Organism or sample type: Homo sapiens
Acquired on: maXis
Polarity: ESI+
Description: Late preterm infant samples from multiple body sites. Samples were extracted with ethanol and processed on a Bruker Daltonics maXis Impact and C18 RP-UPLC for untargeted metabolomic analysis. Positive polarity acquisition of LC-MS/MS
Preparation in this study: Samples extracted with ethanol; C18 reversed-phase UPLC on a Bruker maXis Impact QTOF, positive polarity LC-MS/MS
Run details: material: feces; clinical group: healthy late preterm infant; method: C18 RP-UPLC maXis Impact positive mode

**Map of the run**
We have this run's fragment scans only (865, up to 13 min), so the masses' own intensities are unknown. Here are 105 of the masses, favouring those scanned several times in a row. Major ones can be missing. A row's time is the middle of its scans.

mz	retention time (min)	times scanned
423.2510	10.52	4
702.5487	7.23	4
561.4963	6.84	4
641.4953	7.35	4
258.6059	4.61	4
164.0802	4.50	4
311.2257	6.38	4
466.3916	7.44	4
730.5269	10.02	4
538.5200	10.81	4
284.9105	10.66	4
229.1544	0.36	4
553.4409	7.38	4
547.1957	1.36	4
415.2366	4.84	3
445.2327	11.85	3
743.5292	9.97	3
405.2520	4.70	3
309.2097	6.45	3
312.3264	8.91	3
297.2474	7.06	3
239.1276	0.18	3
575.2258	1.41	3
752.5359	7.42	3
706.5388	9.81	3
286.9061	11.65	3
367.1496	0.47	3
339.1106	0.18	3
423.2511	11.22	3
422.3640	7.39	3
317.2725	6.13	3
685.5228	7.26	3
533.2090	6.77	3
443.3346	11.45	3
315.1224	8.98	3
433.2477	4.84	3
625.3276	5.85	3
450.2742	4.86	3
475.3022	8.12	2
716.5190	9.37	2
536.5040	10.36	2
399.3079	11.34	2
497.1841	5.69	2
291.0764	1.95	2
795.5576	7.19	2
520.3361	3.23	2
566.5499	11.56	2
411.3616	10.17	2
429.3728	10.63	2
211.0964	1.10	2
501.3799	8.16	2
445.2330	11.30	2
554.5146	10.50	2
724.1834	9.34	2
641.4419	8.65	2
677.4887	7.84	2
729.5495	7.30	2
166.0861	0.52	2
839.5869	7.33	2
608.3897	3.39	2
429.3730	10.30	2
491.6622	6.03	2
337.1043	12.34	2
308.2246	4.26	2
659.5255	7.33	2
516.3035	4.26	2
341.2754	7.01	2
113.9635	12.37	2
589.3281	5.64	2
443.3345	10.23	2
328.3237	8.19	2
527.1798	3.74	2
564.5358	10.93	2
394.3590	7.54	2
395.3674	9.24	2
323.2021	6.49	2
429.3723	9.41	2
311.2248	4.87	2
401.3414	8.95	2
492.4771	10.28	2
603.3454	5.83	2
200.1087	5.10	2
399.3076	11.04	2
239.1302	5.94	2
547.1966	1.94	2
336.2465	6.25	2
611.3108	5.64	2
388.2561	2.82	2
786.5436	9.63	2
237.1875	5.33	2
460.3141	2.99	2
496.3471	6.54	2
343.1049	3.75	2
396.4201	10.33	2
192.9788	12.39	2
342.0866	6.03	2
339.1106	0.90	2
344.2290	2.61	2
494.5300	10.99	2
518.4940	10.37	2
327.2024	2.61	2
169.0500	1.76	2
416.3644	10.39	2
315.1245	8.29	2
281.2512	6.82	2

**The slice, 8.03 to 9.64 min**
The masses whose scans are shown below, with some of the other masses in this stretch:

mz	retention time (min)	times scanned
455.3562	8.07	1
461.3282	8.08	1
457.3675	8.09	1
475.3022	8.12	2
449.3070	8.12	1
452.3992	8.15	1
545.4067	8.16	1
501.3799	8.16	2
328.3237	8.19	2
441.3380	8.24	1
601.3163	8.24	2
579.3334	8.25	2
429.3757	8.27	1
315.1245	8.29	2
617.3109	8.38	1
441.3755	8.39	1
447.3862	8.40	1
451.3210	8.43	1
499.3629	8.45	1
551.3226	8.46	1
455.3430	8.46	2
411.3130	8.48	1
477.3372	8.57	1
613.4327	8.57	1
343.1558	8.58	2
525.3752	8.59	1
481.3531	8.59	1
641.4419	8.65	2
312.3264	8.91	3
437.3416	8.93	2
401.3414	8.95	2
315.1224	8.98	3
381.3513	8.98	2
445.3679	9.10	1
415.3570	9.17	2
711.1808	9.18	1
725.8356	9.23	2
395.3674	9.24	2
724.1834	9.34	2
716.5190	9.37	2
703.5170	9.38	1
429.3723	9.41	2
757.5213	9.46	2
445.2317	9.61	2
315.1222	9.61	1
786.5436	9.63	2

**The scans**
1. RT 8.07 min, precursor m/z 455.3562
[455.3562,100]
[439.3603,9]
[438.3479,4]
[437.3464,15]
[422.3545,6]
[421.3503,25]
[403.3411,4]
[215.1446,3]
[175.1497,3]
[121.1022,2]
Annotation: Ion formula C30H47O3+; adduct and structure open. This scan alone may not settle the call.

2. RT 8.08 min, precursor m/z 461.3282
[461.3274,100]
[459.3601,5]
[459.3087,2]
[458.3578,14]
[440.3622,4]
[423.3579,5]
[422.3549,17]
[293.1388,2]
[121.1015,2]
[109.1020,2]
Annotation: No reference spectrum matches. Formula: undetermined. Low-mass fragments fit 109.1020 C8H13+.

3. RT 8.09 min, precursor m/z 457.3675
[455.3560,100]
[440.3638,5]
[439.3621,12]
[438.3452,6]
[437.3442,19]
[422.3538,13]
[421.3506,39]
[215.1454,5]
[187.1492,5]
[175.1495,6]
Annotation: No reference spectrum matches. Formula candidates: C30H49O3+, score 0.62. If C30H49O3+: assigned product ions: 439.3621 C30H47O2+, 421.3506 C30H45O+, 215.1454 C15H19O+, 187.1492 C14H19+, 175.1495 C13H19+.

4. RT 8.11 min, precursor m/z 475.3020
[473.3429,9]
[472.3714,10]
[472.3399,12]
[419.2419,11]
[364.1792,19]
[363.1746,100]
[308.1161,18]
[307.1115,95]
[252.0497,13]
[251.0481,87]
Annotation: C28H44O4P+; most likely C28H43O4P as [M+H]+. No structure assigned. Estimated probability 0.88. Likely class: Organic phosphoric acids and derivatives.
Peak formulas, by exact mass:
  363.1746: C20H28O4P+
  307.1115: C16H20O4P+

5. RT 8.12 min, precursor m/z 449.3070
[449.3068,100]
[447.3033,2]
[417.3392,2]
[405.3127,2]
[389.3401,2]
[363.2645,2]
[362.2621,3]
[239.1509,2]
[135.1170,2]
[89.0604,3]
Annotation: C28H42NaO3+; most likely C28H42O3 as [M+Na]+. No structure assigned. Another ion of the same compound would help confirm this. Estimated probability 0.89.
Peak formulas, by exact mass:
  405.3127: C27H42NaO+ loss of CO2
  363.2645: C24H36NaO+ loss of C4H6O2
  135.1170: C10H15+

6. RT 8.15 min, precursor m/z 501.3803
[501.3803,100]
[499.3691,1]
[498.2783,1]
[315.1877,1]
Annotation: Tentative composition C26H54NaO7+. Another ion of the same compound would help confirm this.

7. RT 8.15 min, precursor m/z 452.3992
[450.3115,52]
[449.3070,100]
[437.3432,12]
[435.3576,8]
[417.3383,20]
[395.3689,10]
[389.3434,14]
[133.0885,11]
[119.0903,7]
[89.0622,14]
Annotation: Tentative composition C24H54NO6+. This scan alone may not settle the call. Much of the strong signal is not assigned to this ion.

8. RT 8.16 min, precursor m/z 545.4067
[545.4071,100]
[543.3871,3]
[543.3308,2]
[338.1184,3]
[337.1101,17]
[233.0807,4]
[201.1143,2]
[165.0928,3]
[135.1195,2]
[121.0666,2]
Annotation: Tentative composition C28H58NaO8+. Another ion of the same compound would help confirm this.

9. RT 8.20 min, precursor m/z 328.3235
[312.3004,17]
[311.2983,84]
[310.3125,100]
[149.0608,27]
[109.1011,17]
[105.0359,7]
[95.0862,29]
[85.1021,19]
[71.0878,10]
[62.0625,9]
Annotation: [M+H]+ of C20H41NO2; a weak lead is NAE 18:0, CCCCCCCCCCCCCCCCCC(=O)NCCO or something close to it. Estimated probability 0.65.
Possible structures for C20H41NO2 [M+H]+ (probability):
  NAE 18:0, CCCCCCCCCCCCCCCCCC(=O)NCCO 37%
  other 63%
Peak formulas, by exact mass:
  311.2983: C20H39O2+ loss of NH3
  310.3125: C20H40NO+ loss of H2O
  109.1011: C8H13+
  95.0862: C7H11+
  85.1021: C6H13+

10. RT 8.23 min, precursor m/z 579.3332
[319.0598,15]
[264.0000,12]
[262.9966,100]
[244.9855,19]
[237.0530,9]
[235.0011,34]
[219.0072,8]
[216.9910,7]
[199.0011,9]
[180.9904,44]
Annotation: C28H52O10P+; most likely C28H51O10P as [M+H]+. No structure assigned. This scan alone may not settle the call. Estimated probability 0.78.
Possible structures for C28H51O10P [M+H]+ (probability):
  CCCCOC(=O)CC(C(=O)OCCCC)P(=O)(OCCCC)C(CC(=O)OCCCC)C(=O)OCCCC (in silico) 13%
  other 87%
Peak formulas, by exact mass:
  244.9855: C8H6O7P+
  216.9910: C7H6O6P+
  180.9904: C4H6O6P+

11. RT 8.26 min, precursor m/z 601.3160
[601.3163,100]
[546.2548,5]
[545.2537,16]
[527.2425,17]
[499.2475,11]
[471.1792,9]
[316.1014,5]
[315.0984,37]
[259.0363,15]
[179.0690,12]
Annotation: Comes out with scan 10, and together they fit one molecule, C28H51O10P, as [M+H]+ there and [M+Na]+ here. So this ion is probably C28H51NaO10P+.
Peak formulas, by exact mass:
  601.3163: precursor
  545.2537: C24H43NaO10P+ loss of C4H8
  527.2425: C24H41NaO9P+ loss of C4H10O
  471.1792: C20H33NaO9P+

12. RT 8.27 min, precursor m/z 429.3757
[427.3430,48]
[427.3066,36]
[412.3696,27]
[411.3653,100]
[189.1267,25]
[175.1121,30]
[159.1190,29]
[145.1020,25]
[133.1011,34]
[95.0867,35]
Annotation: [M+H]+ of C29H48O2; a weak lead is CCC(CCC(C)C1CCC2C3C(=O)C=C4CC(O)CCC4(C)C3CCC12C)C(C)C or something close to it. Estimated probability 0.51. Likely class: Steroids and steroid derivatives.
Possible structures for C29H48O2 [M+H]+ (probability):
  CCC(CCC(C)C1CCC2C3C(=O)C=C4CC(O)CCC4(C)C3CCC12C)C(C)C 35%
  CCC(CCC(C)C1CCC2C3C(C=O)=C4CC(O)CCC4(C)C3CCC12C)C(C)C 7%
  Stigmastane-3,6-dione, CCC(CCC(C)C1CCC2C3CC(=O)C4CC(=O)CCC4(C)C3CCC12C)C(C)C 5%
  other 53%
Peak formulas, by exact mass:
  411.3653: C29H47O+ loss of H2O
  189.1267: C13H17O+
  175.1121: C12H15O+
  159.1190: C12H15+
  145.1020: C11H13+
  133.1011: C10H13+
  95.0867: C7H11+

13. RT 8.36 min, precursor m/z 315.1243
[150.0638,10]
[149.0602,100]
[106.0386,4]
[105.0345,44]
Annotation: Likely Diethylene glycol dibenzoate, O=C(OCCOCCOC(=O)c1ccccc1)c1ccccc1 or a close isomer (C18H18O5, [M+H]+). Estimated probability 0.89.
Possible structures for C18H18O5 [M+H]+ (probability):
  Diethylene glycol dibenzoate, O=C(OCCOCCOC(=O)c1ccccc1)c1ccccc1 42%
  other 58%
Peak formulas, by exact mass:
  149.0602: C9H9O2+
  105.0345: C7H5O+

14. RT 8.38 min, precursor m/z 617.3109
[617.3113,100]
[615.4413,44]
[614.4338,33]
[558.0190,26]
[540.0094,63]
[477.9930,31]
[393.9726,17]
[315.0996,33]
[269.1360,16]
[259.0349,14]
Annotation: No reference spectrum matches. Formula: undetermined.

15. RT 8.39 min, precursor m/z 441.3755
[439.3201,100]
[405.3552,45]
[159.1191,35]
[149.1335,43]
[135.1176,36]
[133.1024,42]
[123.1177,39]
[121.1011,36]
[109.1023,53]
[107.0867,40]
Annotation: Ion formula C30H49O2+; adduct and structure open. This scan alone may not settle the call. Estimated probability 0.97.
Peak formulas, by exact mass:
  405.3552: C30H45+ loss of 2 H2O
  159.1191: C12H15+
  149.1335: C11H17+
  135.1176: C10H15+
  133.1024: C10H13+
  123.1177: C9H15+
  121.1011: C9H13+
  109.1023: C8H13+
  107.0867: C8H11+

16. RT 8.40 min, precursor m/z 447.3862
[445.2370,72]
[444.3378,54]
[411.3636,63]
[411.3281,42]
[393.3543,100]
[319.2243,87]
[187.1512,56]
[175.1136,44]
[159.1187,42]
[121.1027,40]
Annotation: Tentative composition C29H51O3+. Estimated probability 0.77.
Peak formulas, by exact mass:
  411.3636: C29H47O+ loss of 2 H2O
  393.3543: C29H45+ loss of 3 H2O
  319.2243: C20H31O3+
  175.1136: C12H15O+
  159.1187: C12H15+
  121.1027: C9H13+

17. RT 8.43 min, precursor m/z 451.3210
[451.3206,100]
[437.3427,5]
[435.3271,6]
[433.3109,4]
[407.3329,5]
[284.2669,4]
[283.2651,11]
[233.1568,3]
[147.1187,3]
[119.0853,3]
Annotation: Tentative composition C30H43O3+. This scan alone may not settle the call. Estimated probability 0.71.
Peak formulas, by exact mass:
  451.3206: precursor
  433.3109: C30H41O2+ loss of H2O
  407.3329: C29H43O+ loss of CO2
  283.2651: C18H35O2+
  233.1568: C15H21O2+
  147.1187: C11H15+
  119.0853: C9H11+

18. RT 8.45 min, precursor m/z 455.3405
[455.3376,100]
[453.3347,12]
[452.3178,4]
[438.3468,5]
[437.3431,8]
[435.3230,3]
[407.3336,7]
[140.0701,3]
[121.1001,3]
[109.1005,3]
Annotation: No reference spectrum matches. Formula: undetermined. Neutral losses: CH4S to 407.3336.

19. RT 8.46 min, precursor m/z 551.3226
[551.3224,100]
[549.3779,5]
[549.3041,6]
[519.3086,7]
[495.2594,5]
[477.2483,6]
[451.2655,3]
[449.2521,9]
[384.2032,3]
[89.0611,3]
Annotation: Tentative composition C33H44FN2O4+. This scan alone may not settle the call. Estimated probability 0.70.
Possible structures for C33H43FN2O4 [M+H]+ (probability):
  Cc1nc2c(cc(C3CCC(C)(C)CC3)n2C)c(-c2cc(F)c3c(c2C)CCCO3)c1C(OC(C)(C)C)C(=O)O 27%
  other 73%
Peak formulas, by exact mass:
  519.3086: C32H40FN2O3+ loss of CH4O
  477.2483: C30H34FO4+ loss of C3H10N2
  449.2521: C29H34FO3+

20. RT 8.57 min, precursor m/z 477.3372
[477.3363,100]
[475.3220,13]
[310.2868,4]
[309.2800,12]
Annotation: C30H46NaO3+; most likely C30H46O3 as [M+Na]+. No structure assigned. Another ion of the same compound would help confirm this. Estimated probability 0.74.

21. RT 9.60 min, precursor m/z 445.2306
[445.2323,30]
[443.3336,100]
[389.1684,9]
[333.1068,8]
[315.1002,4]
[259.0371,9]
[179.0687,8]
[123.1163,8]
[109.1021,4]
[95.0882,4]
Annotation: Tentative composition C20H39NaO7P+. Much of the strong signal is not assigned to this ion.

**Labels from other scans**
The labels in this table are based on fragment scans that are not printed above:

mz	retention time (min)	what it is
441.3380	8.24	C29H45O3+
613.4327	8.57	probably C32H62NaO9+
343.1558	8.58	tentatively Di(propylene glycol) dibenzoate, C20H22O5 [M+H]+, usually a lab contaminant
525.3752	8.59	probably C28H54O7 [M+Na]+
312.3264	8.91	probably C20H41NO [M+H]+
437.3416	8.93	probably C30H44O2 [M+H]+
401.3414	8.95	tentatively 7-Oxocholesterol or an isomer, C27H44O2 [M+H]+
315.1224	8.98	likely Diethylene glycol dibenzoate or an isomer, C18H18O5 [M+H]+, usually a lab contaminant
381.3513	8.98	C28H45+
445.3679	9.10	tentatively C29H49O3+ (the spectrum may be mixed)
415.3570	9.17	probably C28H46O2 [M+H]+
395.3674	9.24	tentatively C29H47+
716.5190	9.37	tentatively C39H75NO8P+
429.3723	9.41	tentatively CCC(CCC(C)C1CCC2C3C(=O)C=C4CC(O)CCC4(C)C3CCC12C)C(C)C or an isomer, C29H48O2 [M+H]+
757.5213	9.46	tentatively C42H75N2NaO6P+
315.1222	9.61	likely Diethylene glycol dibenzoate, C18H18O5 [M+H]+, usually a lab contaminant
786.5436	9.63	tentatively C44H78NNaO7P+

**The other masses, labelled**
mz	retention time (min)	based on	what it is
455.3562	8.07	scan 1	probably C30H47O3+
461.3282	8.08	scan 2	no label
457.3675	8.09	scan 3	no label
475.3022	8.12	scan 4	probably C28H43O4P [M+H]+
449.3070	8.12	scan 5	probably C28H42O3 [M+Na]+
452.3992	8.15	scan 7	tentatively C24H54NO6+ (the spectrum may be mixed)
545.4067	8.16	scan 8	tentatively C28H58NaO8+
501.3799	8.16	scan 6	tentatively C26H54NaO7+
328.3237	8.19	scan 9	tentatively NAE 18:0 or an isomer, C20H41NO2 [M+H]+
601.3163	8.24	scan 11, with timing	probably [M+Na]+ of the molecule that gives 579.3334 (C28H51O10P)
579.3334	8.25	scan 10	probably C28H51O10P [M+H]+
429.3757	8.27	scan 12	tentatively CCC(CCC(C)C1CCC2C3C(=O)C=C4CC(O)CCC4(C)C3CCC12C)C(C)C or an isomer, C29H48O2 [M+H]+
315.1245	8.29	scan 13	likely Diethylene glycol dibenzoate or an isomer, C18H18O5 [M+H]+, usually a lab contaminant
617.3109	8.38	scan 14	no label
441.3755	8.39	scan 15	probably C30H49O2+
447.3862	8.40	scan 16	tentatively C29H51O3+
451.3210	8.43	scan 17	tentatively C30H43O3+
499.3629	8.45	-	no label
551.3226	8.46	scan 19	tentatively C33H44FN2O4+
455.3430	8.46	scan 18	no label
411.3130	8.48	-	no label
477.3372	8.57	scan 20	probably C30H46O3 [M+Na]+
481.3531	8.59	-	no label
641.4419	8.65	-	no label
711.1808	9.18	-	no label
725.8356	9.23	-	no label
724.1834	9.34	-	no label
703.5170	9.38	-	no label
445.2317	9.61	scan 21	tentatively C20H39NaO7P+ (the spectrum may be mixed)

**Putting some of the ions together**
- At 8.25 min, 2 masses probably come from one molecule, C28H51O10P: 579.3334 [M+H]+ and 601.3163 [M+Na]+.